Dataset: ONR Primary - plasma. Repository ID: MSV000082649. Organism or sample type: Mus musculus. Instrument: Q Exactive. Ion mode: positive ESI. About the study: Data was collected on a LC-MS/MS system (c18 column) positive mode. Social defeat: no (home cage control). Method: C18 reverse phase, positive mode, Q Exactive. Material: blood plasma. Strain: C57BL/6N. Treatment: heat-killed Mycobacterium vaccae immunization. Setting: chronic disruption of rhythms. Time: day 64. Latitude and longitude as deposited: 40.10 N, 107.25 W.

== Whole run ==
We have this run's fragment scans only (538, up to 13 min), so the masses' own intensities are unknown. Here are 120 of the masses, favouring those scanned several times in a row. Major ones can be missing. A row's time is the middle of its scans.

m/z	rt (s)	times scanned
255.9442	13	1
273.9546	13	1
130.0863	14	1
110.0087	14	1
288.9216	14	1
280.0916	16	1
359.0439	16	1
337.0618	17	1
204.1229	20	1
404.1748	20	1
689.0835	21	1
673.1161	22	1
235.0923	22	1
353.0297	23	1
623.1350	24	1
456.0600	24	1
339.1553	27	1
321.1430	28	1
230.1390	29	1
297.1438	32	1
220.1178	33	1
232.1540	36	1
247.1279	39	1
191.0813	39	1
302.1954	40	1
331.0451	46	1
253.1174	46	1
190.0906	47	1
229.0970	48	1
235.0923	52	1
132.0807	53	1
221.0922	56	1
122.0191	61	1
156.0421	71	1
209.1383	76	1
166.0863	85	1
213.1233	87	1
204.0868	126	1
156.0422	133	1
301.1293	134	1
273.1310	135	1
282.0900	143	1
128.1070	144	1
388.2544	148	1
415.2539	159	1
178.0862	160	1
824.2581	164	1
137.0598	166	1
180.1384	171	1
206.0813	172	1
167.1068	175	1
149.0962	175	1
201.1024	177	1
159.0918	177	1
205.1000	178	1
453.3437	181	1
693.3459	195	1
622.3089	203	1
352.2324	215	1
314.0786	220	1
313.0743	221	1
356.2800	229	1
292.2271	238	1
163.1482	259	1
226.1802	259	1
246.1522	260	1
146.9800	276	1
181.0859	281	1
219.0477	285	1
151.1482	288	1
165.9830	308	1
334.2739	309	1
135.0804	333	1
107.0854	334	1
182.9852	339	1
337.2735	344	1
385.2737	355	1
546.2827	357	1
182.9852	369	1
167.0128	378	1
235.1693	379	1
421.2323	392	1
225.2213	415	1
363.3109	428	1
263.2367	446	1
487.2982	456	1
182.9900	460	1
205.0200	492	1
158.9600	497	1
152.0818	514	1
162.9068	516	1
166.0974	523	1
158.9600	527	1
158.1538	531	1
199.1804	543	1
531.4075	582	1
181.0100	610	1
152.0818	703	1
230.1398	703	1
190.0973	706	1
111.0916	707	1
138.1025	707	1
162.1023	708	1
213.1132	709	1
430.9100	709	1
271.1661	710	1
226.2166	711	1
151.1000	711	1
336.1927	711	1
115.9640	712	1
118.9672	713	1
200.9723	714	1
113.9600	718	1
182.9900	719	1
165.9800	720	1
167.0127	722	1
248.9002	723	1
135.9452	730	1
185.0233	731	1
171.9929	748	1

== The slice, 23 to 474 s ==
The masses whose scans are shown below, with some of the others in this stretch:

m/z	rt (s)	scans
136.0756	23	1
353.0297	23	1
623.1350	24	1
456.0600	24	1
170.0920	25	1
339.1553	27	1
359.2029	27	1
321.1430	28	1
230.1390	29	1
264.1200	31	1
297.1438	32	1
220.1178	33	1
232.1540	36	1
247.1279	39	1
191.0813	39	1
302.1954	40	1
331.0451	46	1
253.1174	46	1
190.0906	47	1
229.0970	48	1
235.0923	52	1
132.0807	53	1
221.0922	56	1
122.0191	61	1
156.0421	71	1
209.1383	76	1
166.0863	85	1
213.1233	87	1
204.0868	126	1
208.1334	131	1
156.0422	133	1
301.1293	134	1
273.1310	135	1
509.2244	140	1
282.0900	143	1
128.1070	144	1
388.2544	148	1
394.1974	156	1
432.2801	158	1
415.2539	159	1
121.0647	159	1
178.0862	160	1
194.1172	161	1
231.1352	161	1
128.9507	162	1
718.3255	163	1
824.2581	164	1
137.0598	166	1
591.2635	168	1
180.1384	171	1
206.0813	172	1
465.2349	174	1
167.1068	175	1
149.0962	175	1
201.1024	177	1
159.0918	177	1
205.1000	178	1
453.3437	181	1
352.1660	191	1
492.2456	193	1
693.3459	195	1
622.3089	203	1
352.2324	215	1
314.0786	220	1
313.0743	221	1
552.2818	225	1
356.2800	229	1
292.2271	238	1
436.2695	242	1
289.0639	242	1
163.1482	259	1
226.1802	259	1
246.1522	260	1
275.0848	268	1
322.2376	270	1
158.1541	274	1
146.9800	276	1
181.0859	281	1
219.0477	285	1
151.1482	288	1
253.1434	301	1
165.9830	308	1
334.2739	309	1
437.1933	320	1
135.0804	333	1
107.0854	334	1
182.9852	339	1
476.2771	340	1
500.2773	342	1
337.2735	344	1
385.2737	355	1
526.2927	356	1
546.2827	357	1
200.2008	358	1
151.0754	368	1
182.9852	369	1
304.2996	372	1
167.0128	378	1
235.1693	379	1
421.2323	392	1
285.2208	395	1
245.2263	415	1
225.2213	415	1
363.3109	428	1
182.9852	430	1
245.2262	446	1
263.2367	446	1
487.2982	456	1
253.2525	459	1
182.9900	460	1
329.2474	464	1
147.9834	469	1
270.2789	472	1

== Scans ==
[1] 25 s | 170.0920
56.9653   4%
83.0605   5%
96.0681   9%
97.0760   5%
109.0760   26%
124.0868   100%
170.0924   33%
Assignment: [M+H]+, C7H11N3O2, Cn1cnc(CC(N)C(=O)O)c1, 1-Methyl-L-histidine [level 2] Alternative with the same formula: 3-methylhistidine (Cn1cncc1CC(N)C(=O)O). (Organic acids and derivatives / Carboxylic acids and derivatives).
Peak formulas, by exact mass:
- 170.0924 precursor
- 124.0868 C6H10N3+ (CH2O2 lost)
- 109.0760 C6H9N2+ (CH3NO2 lost)
- 97.0760 C5H9N2+ (C2H3NO2 lost)
- 83.0605 C4H7N2+ (C3H5NO2 lost)

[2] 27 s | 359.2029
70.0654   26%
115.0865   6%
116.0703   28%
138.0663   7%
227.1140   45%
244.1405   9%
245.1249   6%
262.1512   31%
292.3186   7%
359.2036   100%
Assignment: Ion C14H27N6O5+, likely [M+H]+ of C14H26N6O5; structure open. Confidence 0.95. Likely class: Polypeptides.
Peak formulas, by exact mass:
- 359.2036 precursor
- 262.1512 C9H20N5O4+ (C5H7NO lost)
- 245.1249 C9H17N4O4+
- 244.1405 C9H18N5O3+
- 227.1140 C9H15N4O3+
- 138.0663 C6H8N3O+
- 116.0703 C5H10NO2+
- 115.0865 C5H11N2O+
- 70.0654 C4H8N+
Ranked candidates for C14H26N6O5 [M+H]+:
- Ser-Arg-Pro, NC(N)=NCCCC(NC(=O)C(N)CO)C(=O)N1CCCC1C(=O)O (0.48)
- other (0.52)

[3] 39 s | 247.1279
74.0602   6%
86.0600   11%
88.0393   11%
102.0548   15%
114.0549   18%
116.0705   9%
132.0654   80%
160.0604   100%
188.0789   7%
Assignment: The ion is C10H19N2O5+. Confidence 0.96.
Peak formulas, by exact mass:
- 160.0604 C6H10NO4+ (C4H9NO lost)
- 132.0654 C5H10NO3+
- 116.0705 C5H10NO2+
- 114.0549 C5H8NO2+
- 102.0548 C4H8NO2+
- 88.0393 C3H6NO2+
- 86.0600 C4H8NO+
- 74.0602 C3H8NO+

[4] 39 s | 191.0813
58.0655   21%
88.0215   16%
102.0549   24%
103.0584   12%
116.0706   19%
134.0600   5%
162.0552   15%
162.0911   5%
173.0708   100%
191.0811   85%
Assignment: Ion C10H11N2O2+, likely [M+H]+ of C10H10N2O2; structure open. Confidence 0.89.
Peak formulas, by exact mass:
- 191.0811 precursor
- 173.0708 C10H9N2O+ (H2O lost)
- 162.0552 C9H8NO2+ (CH3N lost)
- 134.0600 C8H8NO+ (C2H3NO lost)
- 102.0549 C4H8NO2+ (C6H3N lost)
Ranked candidates for C10H10N2O2 [M+H]+:
- Procodazole, O=C(O)CCc1nc2ccccc2[nH]1 (0.44)
- 2-[(1S)-1-hydroxyethyl]-1H-quinazolin-4-one, CC(O)c1nc(O)c2ccccc2n1 (0.04)
- 9a-hydroxy-8,9-dihydro-7H-pyrido[2,3-a]pyrrolizin-5-one, O=C1c2cccnc2C2(O)CCCN12 (0.04)
- other (0.48)

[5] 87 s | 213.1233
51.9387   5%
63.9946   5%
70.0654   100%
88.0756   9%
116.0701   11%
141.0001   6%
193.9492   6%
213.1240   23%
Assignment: Ion C10H17N2O3+, likely [M+H]+ of C10H16N2O3; structure open. Confidence 0.96. Likely class: Carboxylic acids and derivatives.
Peak formulas, by exact mass:
- 213.1240 precursor
- 116.0701 C5H10NO2+ (C5H7NO lost)
- 88.0756 C4H10NO+
- 70.0654 C4H8N+
Ranked candidates for C10H16N2O3 [M+H]+:
- Pro-Pro, O=C(O)C1CCCN1C(=O)C1CCCN1 (0.51)
- other (0.49)

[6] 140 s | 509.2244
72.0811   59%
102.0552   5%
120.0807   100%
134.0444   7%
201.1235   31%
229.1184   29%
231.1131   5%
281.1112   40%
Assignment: Ion C23H33N4O9+, likely [M+H]+ of C23H32N4O9; structure open. Confidence 1.00. Likely class: Polypeptides.
Peak formulas, by exact mass:
- 231.1131 C13H15N2O2+
- 229.1184 C10H17N2O4+
- 201.1235 C9H17N2O3+
- 134.0444 C4H8NO4+
- 120.0807 C8H10N+
- 102.0552 C4H8NO2+
- 72.0811 C4H10N+
Ranked candidates for C23H32N4O9 [M+H]+:
- CC(C)C(N)C(=O)NC(CCC(=O)O)C(=O)NC(Cc1ccccc1)C(=O)NC(CC(=O)O)C(=O)O (in silico) (0.19)
- CC(C)C(NC(=O)C(N)CCC(=O)O)C(=O)NC(Cc1ccccc1)C(=O)NC(CC(=O)O)C(=O)O (in silico) (0.03)
- other (0.78)

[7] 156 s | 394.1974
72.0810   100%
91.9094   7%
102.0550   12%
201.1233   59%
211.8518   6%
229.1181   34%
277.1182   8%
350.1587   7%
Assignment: [M+H]+ of C19H27N3O6; a weak lead is Val-Glu-Phe, CC(C)C(N)C(=O)NC(CCC(=O)O)C(=O)NC(Cc1ccccc1)C(=O)O or something close to it. Confidence 0.66.
Peak formulas, by exact mass:
- 350.1587 C18H24NO6+ (CH4N2 lost)
- 277.1182 C14H17N2O4+
- 229.1181 C10H17N2O4+
- 201.1233 C9H17N2O3+
- 102.0550 C4H8NO2+
- 72.0810 C4H10N+

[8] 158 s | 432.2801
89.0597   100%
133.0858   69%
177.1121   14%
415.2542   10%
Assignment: Likely Nonaethylene glycol, OCCOCCOCCOCCOCCOCCOCCOCCOCCO (C18H38O10, [M+NH4]+). Confidence 0.88. Likely class: Organooxygen compounds.
Peak formulas, by exact mass:
- 415.2542 C18H39O10+ (NH3 lost)
- 177.1121 C8H17O4+ from *CCOCCOCCOCCO
- 133.0858 C6H13O3+ from *CCOCCOCCO
- 89.0597 C4H9O2+ from *CCOCCO
Ranked candidates for C18H38O10 [M+NH4]+:
- Nonaethylene glycol, OCCOCCOCCOCCOCCOCCOCCOCCOCCO (0.88)
- other (0.12)

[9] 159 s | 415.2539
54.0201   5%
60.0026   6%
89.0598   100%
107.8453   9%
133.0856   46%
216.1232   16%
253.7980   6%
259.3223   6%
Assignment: Elutes with scan 8, and the two masses fit one molecule, C18H38O10, as [M+NH4]+ there and [M+H]+ here. Likely Nonaethylene glycol, OCCOCCOCCOCCOCCOCCOCCOCCOCCO (C18H38O10, [M+H]+). Confidence 0.71.
Peak formulas, by exact mass:
- 133.0856 C6H13O3+ from *CCOCCOCCO
- 89.0598 C4H9O2+ from *CCOCCO
Ranked candidates for C18H38O10 [M+H]+:
- Nonaethylene glycol, OCCOCCOCCOCCOCCOCCOCCOCCOCCO (0.71)
- other (0.29)

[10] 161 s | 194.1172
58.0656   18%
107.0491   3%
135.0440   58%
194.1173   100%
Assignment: Tentatively (4-carboxyphenyl)methyl-trimethylazanium, C[N+](C)(C)Cc1ccc(C(=O)O)cc1 (C11H16NO2, [M]+). Confidence 0.58.
Peak formulas, by exact mass:
- 194.1173 precursor
- 135.0440 C8H7O2+ (C3H9N lost)
- 107.0491 C7H7O+ (C4H9NO lost)
- 58.0656 C3H8N+
Ranked candidates for C11H16NO2 [M]+:
- (4-carboxyphenyl)methyl-trimethylazanium, C[N+](C)(C)Cc1ccc(C(=O)O)cc1 (0.58)
- (3-carboxyphenyl)methyl-trimethylazanium, C[N+](C)(C)Cc1cccc(C(=O)O)c1 (0.06)
- other (0.36)

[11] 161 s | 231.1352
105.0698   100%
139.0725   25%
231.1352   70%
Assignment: Tentatively 2-N-[(2-methylphenyl)methyl]-1,3,5-triazine-2,4,6-triamine, Cc1ccccc1CNc1nc(N)nc(N)n1 (C11H14N6, [M+H]+). Confidence 0.51. Likely class: Benzene and substituted derivatives.
Ranked candidates for C11H14N6 [M+H]+:
- 2-N-[(2-methylphenyl)methyl]-1,3,5-triazine-2,4,6-triamine, Cc1ccccc1CNc1nc(N)nc(N)n1 (0.51)
- 2-N-[(4-methylphenyl)methyl]-1,3,5-triazine-2,4,6-triamine, Cc1ccc(CNc2nc(N)nc(N)n2)cc1 (0.04)
- other (0.45)

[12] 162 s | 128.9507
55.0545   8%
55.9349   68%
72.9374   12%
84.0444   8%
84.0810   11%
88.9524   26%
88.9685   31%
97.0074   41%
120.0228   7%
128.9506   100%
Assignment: Reads as inorganic or metal-containing ion. Confidence 0.80.

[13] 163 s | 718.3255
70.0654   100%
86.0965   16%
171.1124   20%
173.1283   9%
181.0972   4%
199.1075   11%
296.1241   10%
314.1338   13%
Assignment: Ion C29H48N7O14+, likely [M+H]+ of C29H47N7O14; structure open. Confidence 0.74.
Peak formulas, by exact mass:
- 314.1338 C13H20N3O6+
- 199.1075 C9H15N2O3+
- 181.0972 C9H13N2O2+
- 173.1283 C8H17N2O2+
- 171.1124 C8H15N2O2+
- 86.0965 C5H12N+
- 70.0654 C4H8N+

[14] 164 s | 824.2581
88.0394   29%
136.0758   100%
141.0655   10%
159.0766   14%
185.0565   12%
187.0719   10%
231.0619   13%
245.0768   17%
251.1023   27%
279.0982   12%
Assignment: Low-mass fragments fit 159.0766 C6H11N2O3+, 141.0655 C6H9N2O2+, 136.0758 C8H10NO+, 88.0394 C3H6NO2+. No confident formula. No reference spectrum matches.

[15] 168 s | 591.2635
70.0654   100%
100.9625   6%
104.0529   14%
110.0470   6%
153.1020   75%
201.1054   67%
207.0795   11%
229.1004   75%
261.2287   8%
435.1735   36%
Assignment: Ion C24H43N6O7S2+, likely [M+H]+ of C24H42N6O7S2; structure open. Confidence 0.99. Likely class: Polypeptides.
Peak formulas, by exact mass:
- 435.1735 C17H31N4O5S2+
- 261.2287 C12H29N4O2+
- 201.1054 C9H17N2OS+
- 153.1020 C8H13N2O+
- 104.0529 C4H10NS+
- 70.0654 C4H8N+
Ranked candidates for C24H42N6O7S2 [M+H]+:
- CSCCC(NC(=O)C(CCSC)NC(=O)C1CCCN1C(=O)C(NC(=O)CN)C(C)C)C(=O)NCC(=O)O (in silico) (0.18)
- other (0.82)

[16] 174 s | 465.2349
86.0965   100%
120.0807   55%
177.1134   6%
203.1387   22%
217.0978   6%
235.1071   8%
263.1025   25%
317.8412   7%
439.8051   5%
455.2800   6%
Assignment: Ion C22H33N4O7+, likely [M+H]+ of C22H32N4O7; structure open. Confidence 0.98. Likely class: Polypeptides.
Peak formulas, by exact mass:
- 263.1025 C13H15N2O4+
- 235.1071 C12H15N2O3+
- 217.0978 C12H13N2O2+
- 203.1387 C9H19N2O3+
- 177.1134 C9H13N4+
- 120.0807 C8H10N+
- 86.0965 C5H12N+
Ranked candidates for C22H32N4O7 [M+H]+:
- CC(C)CC(NC(=O)C(CC(=O)O)NC(=O)C(N)Cc1ccccc1)C(=O)NC(C)C(=O)O (in silico) (0.16)
- CCC(C)C(NC(=O)C(CC(=O)O)NC(=O)C(N)Cc1ccccc1)C(=O)NC(C)C(=O)O (in silico) (0.04)
- other (0.80)

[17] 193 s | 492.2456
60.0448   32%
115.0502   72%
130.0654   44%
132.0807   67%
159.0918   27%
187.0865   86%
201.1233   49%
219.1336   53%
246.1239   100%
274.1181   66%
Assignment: Ion C23H34N5O7+, likely [M+H]+ of C23H33N5O7; structure open. Confidence 1.00. Likely class: Polypeptides.
Peak formulas, by exact mass:
- 274.1181 C14H16N3O3+
- 246.1239 C13H16N3O2+
- 219.1336 C9H19N2O4+
- 201.1233 C9H17N2O3+
- 187.0865 C11H11N2O+
- 159.0918 C10H11N2+
- 132.0807 C9H10N+
- 130.0654 C9H8N+
- 115.0502 C4H7N2O2+
- 60.0448 C2H6NO+
Ranked candidates for C23H33N5O7 [M+H]+:
- CC(C)CC(NC(=O)C(CO)NC(=O)C(Cc1c[nH]c2ccccc12)NC(=O)C(N)CO)C(=O)O (in silico) (0.11)
- CCC(C)C(NC(=O)C(CO)NC(=O)C(Cc1c[nH]c2ccccc12)NC(=O)C(N)CO)C(=O)O (in silico) (0.04)
- other (0.85)

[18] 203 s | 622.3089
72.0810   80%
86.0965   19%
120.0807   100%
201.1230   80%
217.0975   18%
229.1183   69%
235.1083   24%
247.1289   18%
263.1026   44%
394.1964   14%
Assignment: Ion C29H44N5O10+, likely [M+H]+ of C29H43N5O10; structure open. Confidence 1.00. Likely class: Carboxylic acids and derivatives.
Peak formulas, by exact mass:
- 394.1964 C19H28N3O6+
- 263.1026 C13H15N2O4+
- 247.1289 C10H19N2O5+
- 235.1083 C12H15N2O3+
- 229.1183 C10H17N2O4+
- 217.0975 C12H13N2O2+
- 201.1230 C9H17N2O3+
- 120.0807 C8H10N+
- 86.0965 C5H12N+
- 72.0810 C4H10N+

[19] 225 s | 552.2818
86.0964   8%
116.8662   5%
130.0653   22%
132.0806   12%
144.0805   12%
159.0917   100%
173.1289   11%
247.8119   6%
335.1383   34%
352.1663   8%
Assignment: Ion C29H38N5O6+, likely [M+H]+ of C29H37N5O6; structure open. Confidence 1.00. Likely class: Polypeptides.
Peak formulas, by exact mass:
- 352.1663 C20H22N3O3+
- 335.1383 C20H19N2O3+
- 173.1289 C8H17N2O2+
- 159.0917 C10H11N2+
- 144.0805 C10H10N+
- 132.0806 C9H10N+
- 130.0653 C9H8N+
- 86.0964 C5H12N+
Ranked candidates for C29H37N5O6 [M+H]+:
- CCC(C)C(NC(=O)C(N)CO)C(=O)NC(Cc1c[nH]c2ccccc12)C(=O)NC(Cc1ccccc1)C(=O)O (in silico) (0.12)
- CC(C)CC(NC(=O)C(N)CO)C(=O)NC(Cc1c[nH]c2ccccc12)C(=O)NC(Cc1ccccc1)C(=O)O (in silico) (0.03)
- other (0.85)

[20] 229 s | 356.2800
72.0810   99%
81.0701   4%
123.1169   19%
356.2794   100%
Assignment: Ion C20H38NO4+, likely [M+H]+ of C20H37NO4; structure open. Confidence 0.99. Likely class: Fatty Acyls.
Peak formulas, by exact mass:
- 356.2794 precursor
- 123.1169 C9H15+
- 81.0701 C6H9+
- 72.0810 C4H10N+
Ranked candidates for C20H37NO4 [M+H]+:
- CN1C(C)(C)CC(OC(=O)CCCCCCCCC(=O)O)CC1(C)C (0.48)
- CN1CCC(OC(=O)CCCCCCCCC(=O)O)C(C)(C)C1(C)C (0.10)
- CN1CC(C)(C)C(OC(=O)CCCCCCCCC(=O)O)CC1(C)C (0.04)
- other (0.38)

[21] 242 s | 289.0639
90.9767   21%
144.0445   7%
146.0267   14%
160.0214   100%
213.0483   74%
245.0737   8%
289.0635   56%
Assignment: Best ion formula, uncertain: C14H13N2O3S+. Confidence 0.52.
Peak formulas, by exact mass:
- 289.0635 precursor
- 245.0737 C13H13N2OS+ (CO2 lost)
- 213.0483 C12H9N2S+ (C2H4O3 lost)
- 160.0214 C9H6NS+
- 146.0267 C5H8NO2S+
- 144.0445 C9H6NO+

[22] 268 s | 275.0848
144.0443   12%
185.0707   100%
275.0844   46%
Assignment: C14H15N2O2S+ fits the precursor's mass; [M+H]+ of C14H14N2O2S. Structure not assigned.
Peak formulas, by exact mass:
- 275.0844 precursor
- 185.0707 C11H9N2O+ (C3H6OS lost)
- 144.0443 C9H6NO+

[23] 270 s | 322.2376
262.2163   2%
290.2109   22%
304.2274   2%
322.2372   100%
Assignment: Ion C19H32NO3+, likely [M+H]+ of C19H31NO3; structure open. Confidence 0.99.
Peak formulas, by exact mass:
- 322.2372 precursor
- 304.2274 C19H30NO2+ (H2O lost)
- 290.2109 C18H28NO2+ (CH4O lost)
- 262.2163 C17H28NO+ (C2H4O2 lost)

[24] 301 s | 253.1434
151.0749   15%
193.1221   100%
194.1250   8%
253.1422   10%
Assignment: Ion C14H21O4+, likely [M+H]+ of C14H20O4; structure open. Confidence 0.96.
Peak formulas, by exact mass:
- 253.1422 precursor
- 193.1221 C12H17O2+ (C2H4O2 lost)
- 151.0749 C9H11O2+

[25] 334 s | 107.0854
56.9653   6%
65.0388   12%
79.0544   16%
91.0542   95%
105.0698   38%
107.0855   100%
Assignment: The ion is C8H11+. Confidence 1.00.
Peak formulas, by exact mass:
- 107.0855 precursor
- 91.0542 C7H7+ (CH4 lost)
- 79.0544 C6H7+ (C2H4 lost)
- 65.0388 C5H5+ (C3H6 lost)

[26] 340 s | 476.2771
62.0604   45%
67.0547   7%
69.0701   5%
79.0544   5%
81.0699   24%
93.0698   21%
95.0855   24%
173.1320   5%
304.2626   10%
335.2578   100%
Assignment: [M+H]+ of LPE 18:3, C23H42NO7P (rule-based lipid annotation).
Peak formulas, by exact mass:
- 335.2578 C21H35O3+
- 304.2626 C20H34NO+
- 173.1320 C13H17+
- 95.0855 C7H11+
- 93.0698 C7H9+
- 81.0699 C6H9+
- 79.0544 C6H7+
- 69.0701 C5H9+
- 67.0547 C5H7+
- 62.0604 C2H8NO+

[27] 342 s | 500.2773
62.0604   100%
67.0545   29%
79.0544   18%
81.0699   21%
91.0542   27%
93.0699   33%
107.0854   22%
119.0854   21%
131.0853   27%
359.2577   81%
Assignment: Fragments are those of a lysophosphatidylethanolamine. Mass fits LPE 20:5, C25H42NO7P, as [M+H]+.
Peak formulas, by exact mass:
- 359.2577 C23H35O3+
- 131.0853 C10H11+
- 119.0854 C9H11+
- 107.0854 C8H11+
- 93.0699 C7H9+
- 91.0542 C7H7+
- 81.0699 C6H9+
- 79.0544 C6H7+
- 67.0545 C5H7+
- 62.0604 C2H8NO+

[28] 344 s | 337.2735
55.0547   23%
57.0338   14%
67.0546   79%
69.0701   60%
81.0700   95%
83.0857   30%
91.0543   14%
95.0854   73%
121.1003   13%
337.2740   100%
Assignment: The ion is C21H37O3+. Confidence 1.00.
Peak formulas, by exact mass:
- 337.2740 precursor
- 121.1003 C9H13+
- 95.0854 C7H11+
- 91.0543 C7H7+
- 83.0857 C6H11+
- 81.0700 C6H9+
- 69.0701 C5H9+
- 67.0546 C5H7+
- 57.0338 C3H5O+
- 55.0547 C4H7+

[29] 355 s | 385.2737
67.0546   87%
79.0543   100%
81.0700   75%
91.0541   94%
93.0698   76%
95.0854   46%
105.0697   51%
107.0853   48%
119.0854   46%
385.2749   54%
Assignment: The ion is C25H37O3+. Possibly formed in the source. Confidence 0.99.
Peak formulas, by exact mass:
- 385.2749 precursor
- 119.0854 C9H11+
- 107.0853 C8H11+
- 105.0697 C8H9+
- 95.0854 C7H11+
- 93.0698 C7H9+
- 91.0541 C7H7+
- 81.0700 C6H9+
- 79.0543 C6H7+
- 67.0546 C5H7+

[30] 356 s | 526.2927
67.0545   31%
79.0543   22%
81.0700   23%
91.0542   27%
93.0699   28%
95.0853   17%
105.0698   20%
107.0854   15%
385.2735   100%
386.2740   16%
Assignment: [M+H]+ of LPE 22:6, C27H44NO7P (rule-based lipid annotation).
Peak formulas, by exact mass:
- 385.2735 C25H37O3+
- 107.0854 C8H11+
- 105.0698 C8H9+
- 95.0853 C7H11+
- 93.0699 C7H9+
- 91.0542 C7H7+
- 81.0700 C6H9+
- 79.0543 C6H7+
- 67.0545 C5H7+

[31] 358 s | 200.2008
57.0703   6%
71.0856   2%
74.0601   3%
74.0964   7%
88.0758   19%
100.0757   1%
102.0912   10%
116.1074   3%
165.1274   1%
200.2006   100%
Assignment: Ion C12H26NO+, likely [M+H]+ of C12H25NO; structure open. Confidence 0.99.
Peak formulas, by exact mass:
- 200.2006 precursor
- 116.1074 C6H14NO+ (C6H12 lost)
- 102.0912 C5H12NO+ (C7H14 lost)
- 100.0757 C5H10NO+
- 88.0758 C4H10NO+
- 74.0964 C4H12N+
- 74.0601 C3H8NO+
- 71.0856 C5H11+
- 57.0703 C4H9+
Ranked candidates for C12H25NO [M+H]+:
- Dodecanamide, CCCCCCCCCCCC(N)=O (0.38)
- N,N-Dimethyldecanamide, CCCCCCCCCC(=O)N(C)C (0.06)
- other (0.56)

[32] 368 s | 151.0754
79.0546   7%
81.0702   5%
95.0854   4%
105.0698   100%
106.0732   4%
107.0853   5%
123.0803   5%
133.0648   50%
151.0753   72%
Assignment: Ion C9H11O2+, likely [M+H]+ of C9H10O2; structure open. Confidence 0.96.
Peak formulas, by exact mass:
- 151.0753 precursor
- 133.0648 C9H9O+ (H2O lost)
- 123.0803 C8H11O+ (CO lost)
- 107.0853 C8H11+ (CO2 lost)
- 105.0698 C8H9+ (CH2O2 lost)
- 95.0854 C7H11+ (C2O2 lost)
- 81.0702 C6H9+ (C3H2O2 lost)
- 79.0546 C6H7+ (C3H4O2 lost)

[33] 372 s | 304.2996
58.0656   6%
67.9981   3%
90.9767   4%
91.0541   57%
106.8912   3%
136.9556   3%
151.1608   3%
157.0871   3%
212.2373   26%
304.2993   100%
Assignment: [M]+ of C21H38N: Benzododecinium, CCCCCCCCCCCC[N+](C)(C)Cc1ccccc1, or an isomer much like it. Confidence 0.95. Likely class: Benzene and substituted derivatives.
Peak formulas, by exact mass:
- 304.2993 precursor
- 212.2373 C14H30N+ (C7H8 lost)
- 91.0541 C7H7+
- 58.0656 C3H8N+

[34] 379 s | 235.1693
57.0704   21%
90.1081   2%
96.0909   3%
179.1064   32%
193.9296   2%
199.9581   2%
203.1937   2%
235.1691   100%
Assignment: Ion C15H23O2+, likely [M+H]+ of C15H22O2; structure open. Confidence 0.95.
Peak formulas, by exact mass:
- 235.1691 precursor
- 179.1064 C11H15O2+ (C4H8 lost)
- 57.0704 C4H9+
Ranked candidates for C15H22O2 [M+H]+:
- 3,5-Ditert-butyl-4-hydroxybenzaldehyde, CC(C)(C)c1cc(C=O)cc(C(C)(C)C)c1O (0.42)
- 3,5-Di-tert-butylsalicylaldehyde, CC(C)(C)c1cc(C=O)c(O)c(C(C)(C)C)c1 (0.08)
- other (0.50)

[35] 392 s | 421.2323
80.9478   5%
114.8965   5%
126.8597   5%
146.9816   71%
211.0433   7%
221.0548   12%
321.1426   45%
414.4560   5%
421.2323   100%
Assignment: Ion C18H39NaO7P+, likely [M+Na]+ of C18H39O7P; structure open. Confidence 0.97. Likely class: Organic phosphoric acids and derivatives.
Peak formulas, by exact mass:
- 421.2323 precursor
- 321.1426 C12H27NaO6P+
- 221.0548 C6H15NaO5P+
- 146.9816 C2H5NaO4P+
Ranked candidates for C18H39O7P [M+Na]+:
- Tri(butoxyethyl)phosphate, CCCCOCCOP(=O)(OCCOCCCC)OCCOCCCC (0.17)
- other (0.83)

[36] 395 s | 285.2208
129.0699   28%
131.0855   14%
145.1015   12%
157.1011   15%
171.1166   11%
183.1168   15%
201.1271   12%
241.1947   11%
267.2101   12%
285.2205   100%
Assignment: The ion is C20H29O+. Confidence 1.00.
Peak formulas, by exact mass:
- 285.2205 precursor
- 267.2101 C20H27+ (H2O lost)
- 241.1947 C18H25+ (C2H4O lost)
- 201.1271 C14H17O+ (C6H12 lost)
- 183.1168 C14H15+
- 171.1166 C13H15+
- 157.1011 C12H13+
- 145.1015 C11H13+
- 131.0855 C10H11+
- 129.0699 C10H9+

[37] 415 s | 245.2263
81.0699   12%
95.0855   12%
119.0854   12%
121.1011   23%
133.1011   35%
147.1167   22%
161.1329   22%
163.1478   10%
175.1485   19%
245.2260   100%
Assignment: The ion is C18H29+. Confidence 1.00.
Peak formulas, by exact mass:
- 245.2260 precursor
- 175.1485 C13H19+ (C5H10 lost)
- 163.1478 C12H19+ (C6H10 lost)
- 161.1329 C12H17+ (C6H12 lost)
- 147.1167 C11H15+ (C7H14 lost)
- 133.1011 C10H13+
- 121.1011 C9H13+
- 119.0854 C9H11+
- 95.0855 C7H11+
- 81.0699 C6H9+

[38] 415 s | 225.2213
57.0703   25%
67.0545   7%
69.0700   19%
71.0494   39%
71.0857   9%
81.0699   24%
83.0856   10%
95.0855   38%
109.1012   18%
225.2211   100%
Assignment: The ion is C15H29O+. Confidence 1.00.
Peak formulas, by exact mass:
- 225.2211 precursor
- 109.1012 C8H13+
- 95.0855 C7H11+
- 83.0856 C6H11+
- 81.0699 C6H9+
- 71.0857 C5H11+
- 71.0494 C4H7O+
- 69.0700 C5H9+
- 67.0545 C5H7+
- 57.0703 C4H9+

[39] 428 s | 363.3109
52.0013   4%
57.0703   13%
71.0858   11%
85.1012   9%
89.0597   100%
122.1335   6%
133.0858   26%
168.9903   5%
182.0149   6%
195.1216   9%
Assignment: Formula C20H42O5, ion [M+H]+. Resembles 3,6,9,12-Tetraoxatetracosan-1-ol (CCCCCCCCCCCCOCCOCCOCCOCCO) but not peak for peak; possibly an isomer. Chain isomers are possible.
Peak formulas, by exact mass:
- 85.1012 C6H13+
- 71.0858 C5H11+
- 57.0703 C4H9+

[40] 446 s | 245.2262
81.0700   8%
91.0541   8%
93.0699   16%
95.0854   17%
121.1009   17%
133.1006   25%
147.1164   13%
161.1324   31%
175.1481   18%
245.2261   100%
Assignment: The ion is C18H29+. Confidence 1.00.
Peak formulas, by exact mass:
- 245.2261 precursor
- 175.1481 C13H19+ (C5H10 lost)
- 161.1324 C12H17+ (C6H12 lost)
- 147.1164 C11H15+ (C7H14 lost)
- 133.1006 C10H13+
- 121.1009 C9H13+
- 95.0854 C7H11+
- 93.0699 C7H9+
- 91.0541 C7H7+
- 81.0700 C6H9+

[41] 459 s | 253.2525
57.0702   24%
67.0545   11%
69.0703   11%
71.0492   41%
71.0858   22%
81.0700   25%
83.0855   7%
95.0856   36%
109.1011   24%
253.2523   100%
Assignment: The ion is C17H33O+. Confidence 1.00.
Peak formulas, by exact mass:
- 253.2523 precursor
- 109.1011 C8H13+
- 95.0856 C7H11+
- 83.0855 C6H11+
- 81.0700 C6H9+
- 71.0858 C5H11+
- 71.0492 C4H7O+
- 69.0703 C5H9+
- 67.0545 C5H7+
- 57.0702 C4H9+

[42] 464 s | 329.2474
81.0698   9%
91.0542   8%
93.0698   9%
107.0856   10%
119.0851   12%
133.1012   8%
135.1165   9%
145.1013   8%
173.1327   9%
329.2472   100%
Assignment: The ion is C22H33O2+. Confidence 1.00. Likely class: Fatty Acyls.
Peak formulas, by exact mass:
- 329.2472 precursor
- 173.1327 C13H17+
- 145.1013 C11H13+
- 135.1165 C10H15+
- 133.1012 C10H13+
- 119.0851 C9H11+
- 107.0856 C8H11+
- 93.0698 C7H9+
- 91.0542 C7H7+
- 81.0698 C6H9+

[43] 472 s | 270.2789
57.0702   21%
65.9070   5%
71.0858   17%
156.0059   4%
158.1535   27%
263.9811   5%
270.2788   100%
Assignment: Ion C17H36NO+, likely [M+H]+ of C17H35NO; structure open. Confidence 0.96.
Peak formulas, by exact mass:
- 270.2788 precursor
- 158.1535 C9H20NO+
- 71.0858 C5H11+
- 57.0702 C4H9+
Ranked candidates for C17H35NO [M+H]+:
- N,N-bis(2-ethylhexyl)formamide, CCCCC(CC)CN(C=O)CC(CC)CCCC (0.28)
- N,N-dioctylformamide, CCCCCCCCN(C=O)CCCCCCCC (0.06)
- N-octylnonanamide, CCCCCCCCNC(=O)CCCCCCCC (0.04)
- other (0.62)

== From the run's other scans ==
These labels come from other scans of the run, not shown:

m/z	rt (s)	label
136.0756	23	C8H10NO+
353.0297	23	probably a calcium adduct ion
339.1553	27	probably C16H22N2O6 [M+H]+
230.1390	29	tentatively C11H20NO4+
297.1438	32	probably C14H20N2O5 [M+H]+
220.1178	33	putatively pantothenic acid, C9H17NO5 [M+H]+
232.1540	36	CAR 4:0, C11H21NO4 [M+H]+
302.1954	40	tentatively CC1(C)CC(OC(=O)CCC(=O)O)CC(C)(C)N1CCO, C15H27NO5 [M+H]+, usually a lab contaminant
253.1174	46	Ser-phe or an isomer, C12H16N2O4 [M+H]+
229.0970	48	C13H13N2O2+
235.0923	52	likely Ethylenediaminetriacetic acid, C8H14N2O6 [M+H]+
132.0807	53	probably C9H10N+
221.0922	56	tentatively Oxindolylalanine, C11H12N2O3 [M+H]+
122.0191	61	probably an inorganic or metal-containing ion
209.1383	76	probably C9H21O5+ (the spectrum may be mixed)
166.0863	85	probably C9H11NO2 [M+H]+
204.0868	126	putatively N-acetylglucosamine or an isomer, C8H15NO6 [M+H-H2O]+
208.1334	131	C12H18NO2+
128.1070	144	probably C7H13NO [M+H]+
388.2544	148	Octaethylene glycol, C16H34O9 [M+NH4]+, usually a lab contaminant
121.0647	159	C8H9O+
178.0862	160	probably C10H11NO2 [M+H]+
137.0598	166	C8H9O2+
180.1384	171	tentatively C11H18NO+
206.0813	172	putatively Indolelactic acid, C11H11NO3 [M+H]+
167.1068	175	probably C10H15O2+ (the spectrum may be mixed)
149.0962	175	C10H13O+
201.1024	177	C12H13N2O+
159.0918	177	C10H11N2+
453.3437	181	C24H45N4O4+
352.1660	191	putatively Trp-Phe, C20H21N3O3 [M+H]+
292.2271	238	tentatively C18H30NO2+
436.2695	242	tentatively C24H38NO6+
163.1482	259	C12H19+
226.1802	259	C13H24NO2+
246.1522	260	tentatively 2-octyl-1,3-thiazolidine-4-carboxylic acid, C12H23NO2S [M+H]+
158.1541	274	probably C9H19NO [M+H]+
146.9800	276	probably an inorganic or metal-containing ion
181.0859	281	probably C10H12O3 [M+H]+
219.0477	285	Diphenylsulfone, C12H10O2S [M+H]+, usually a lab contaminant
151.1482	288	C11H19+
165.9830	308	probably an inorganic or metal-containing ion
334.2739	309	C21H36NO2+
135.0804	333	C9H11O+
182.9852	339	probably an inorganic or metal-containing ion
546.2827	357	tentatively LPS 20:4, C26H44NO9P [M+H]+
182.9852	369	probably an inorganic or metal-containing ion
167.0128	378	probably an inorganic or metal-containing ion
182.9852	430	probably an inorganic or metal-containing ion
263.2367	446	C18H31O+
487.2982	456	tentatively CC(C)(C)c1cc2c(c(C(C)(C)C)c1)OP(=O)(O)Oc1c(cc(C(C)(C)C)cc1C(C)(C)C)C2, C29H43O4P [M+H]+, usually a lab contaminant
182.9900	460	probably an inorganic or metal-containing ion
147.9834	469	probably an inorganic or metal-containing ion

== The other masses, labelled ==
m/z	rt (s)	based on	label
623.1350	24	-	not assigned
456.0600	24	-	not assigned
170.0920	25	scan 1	putatively 1-Methyl-L-histidine or an isomer, C7H11N3O2 [M+H]+
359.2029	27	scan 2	probably C14H26N6O5 [M+H]+
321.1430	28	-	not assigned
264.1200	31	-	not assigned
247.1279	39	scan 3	C10H19N2O5+
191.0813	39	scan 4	probably C10H10N2O2 [M+H]+
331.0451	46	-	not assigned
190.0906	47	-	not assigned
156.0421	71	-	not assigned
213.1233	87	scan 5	probably C10H16N2O3 [M+H]+
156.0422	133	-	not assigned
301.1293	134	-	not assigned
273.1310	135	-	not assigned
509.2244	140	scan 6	probably C23H32N4O9 [M+H]+
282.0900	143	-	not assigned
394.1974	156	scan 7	tentatively Val-Glu-Phe or an isomer, C19H27N3O6 [M+H]+
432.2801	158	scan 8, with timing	probably [M+NH4]+ of the molecule that gives 415.2539 (likely Nonaethylene glycol), usually a lab contaminant
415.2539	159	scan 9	likely Nonaethylene glycol, C18H38O10 [M+H]+, usually a lab contaminant
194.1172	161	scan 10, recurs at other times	tentatively (4-carboxyphenyl)methyl-trimethylazanium, C11H16NO2 [M]+, usually a lab contaminant (perhaps background, or a peak's tail)
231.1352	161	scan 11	tentatively 2-N-[(2-methylphenyl)methyl]-1,3,5-triazine-2,4,6-triamine, C11H14N6 [M+H]+
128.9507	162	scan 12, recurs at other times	probably an inorganic or metal-containing ion (perhaps background, or a peak's tail)
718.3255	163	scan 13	probably C29H47N7O14 [M+H]+
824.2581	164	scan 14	not assigned
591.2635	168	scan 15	probably C24H42N6O7S2 [M+H]+
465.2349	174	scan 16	probably C22H32N4O7 [M+H]+
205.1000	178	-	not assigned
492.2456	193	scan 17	probably C23H33N5O7 [M+H]+
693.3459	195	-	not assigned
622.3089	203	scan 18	probably C29H43N5O10 [M+H]+
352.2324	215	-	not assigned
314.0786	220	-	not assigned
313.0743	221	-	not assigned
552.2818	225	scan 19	probably C29H37N5O6 [M+H]+
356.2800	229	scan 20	probably C20H37NO4 [M+H]+
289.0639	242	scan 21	tentatively C14H13N2O3S+
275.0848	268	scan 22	probably C14H14N2O2S [M+H]+
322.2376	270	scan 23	probably C19H31NO3 [M+H]+
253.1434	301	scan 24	probably C14H20O4 [M+H]+
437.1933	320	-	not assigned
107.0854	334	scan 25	C8H11+
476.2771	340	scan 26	LPE 18:3, C23H42NO7P [M+H]+
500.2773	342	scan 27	LPE 20:5, C25H42NO7P [M+H]+
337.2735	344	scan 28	C21H37O3+
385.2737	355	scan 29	C25H37O3+
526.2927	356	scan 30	LPE 22:6, C27H44NO7P [M+H]+
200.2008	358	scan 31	probably C12H25NO [M+H]+
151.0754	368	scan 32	probably C9H10O2 [M+H]+
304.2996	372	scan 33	Benzododecinium or an isomer, C21H38N [M]+, usually a lab contaminant
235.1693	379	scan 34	probably C15H22O2 [M+H]+
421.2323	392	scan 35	probably C18H39O7P [M+Na]+
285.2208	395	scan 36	C20H29O+
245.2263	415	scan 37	C18H29+
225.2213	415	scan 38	C15H29O+
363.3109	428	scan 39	tentatively 3,6,9,12-Tetraoxatetracosan-1-ol or an isomer, C20H42O5 [M+H]+, usually a lab contaminant
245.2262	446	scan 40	C18H29+
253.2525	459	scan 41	C17H33O+
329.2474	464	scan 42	C22H33O2+
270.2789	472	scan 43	probably C17H35NO [M+H]+

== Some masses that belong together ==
- At 159 s, 2 masses probably come from one molecule, likely Nonaethylene glycol (C18H38O10), usually a lab contaminant: 415.2539 [M+H]+ and 432.2801 [M+NH4]+.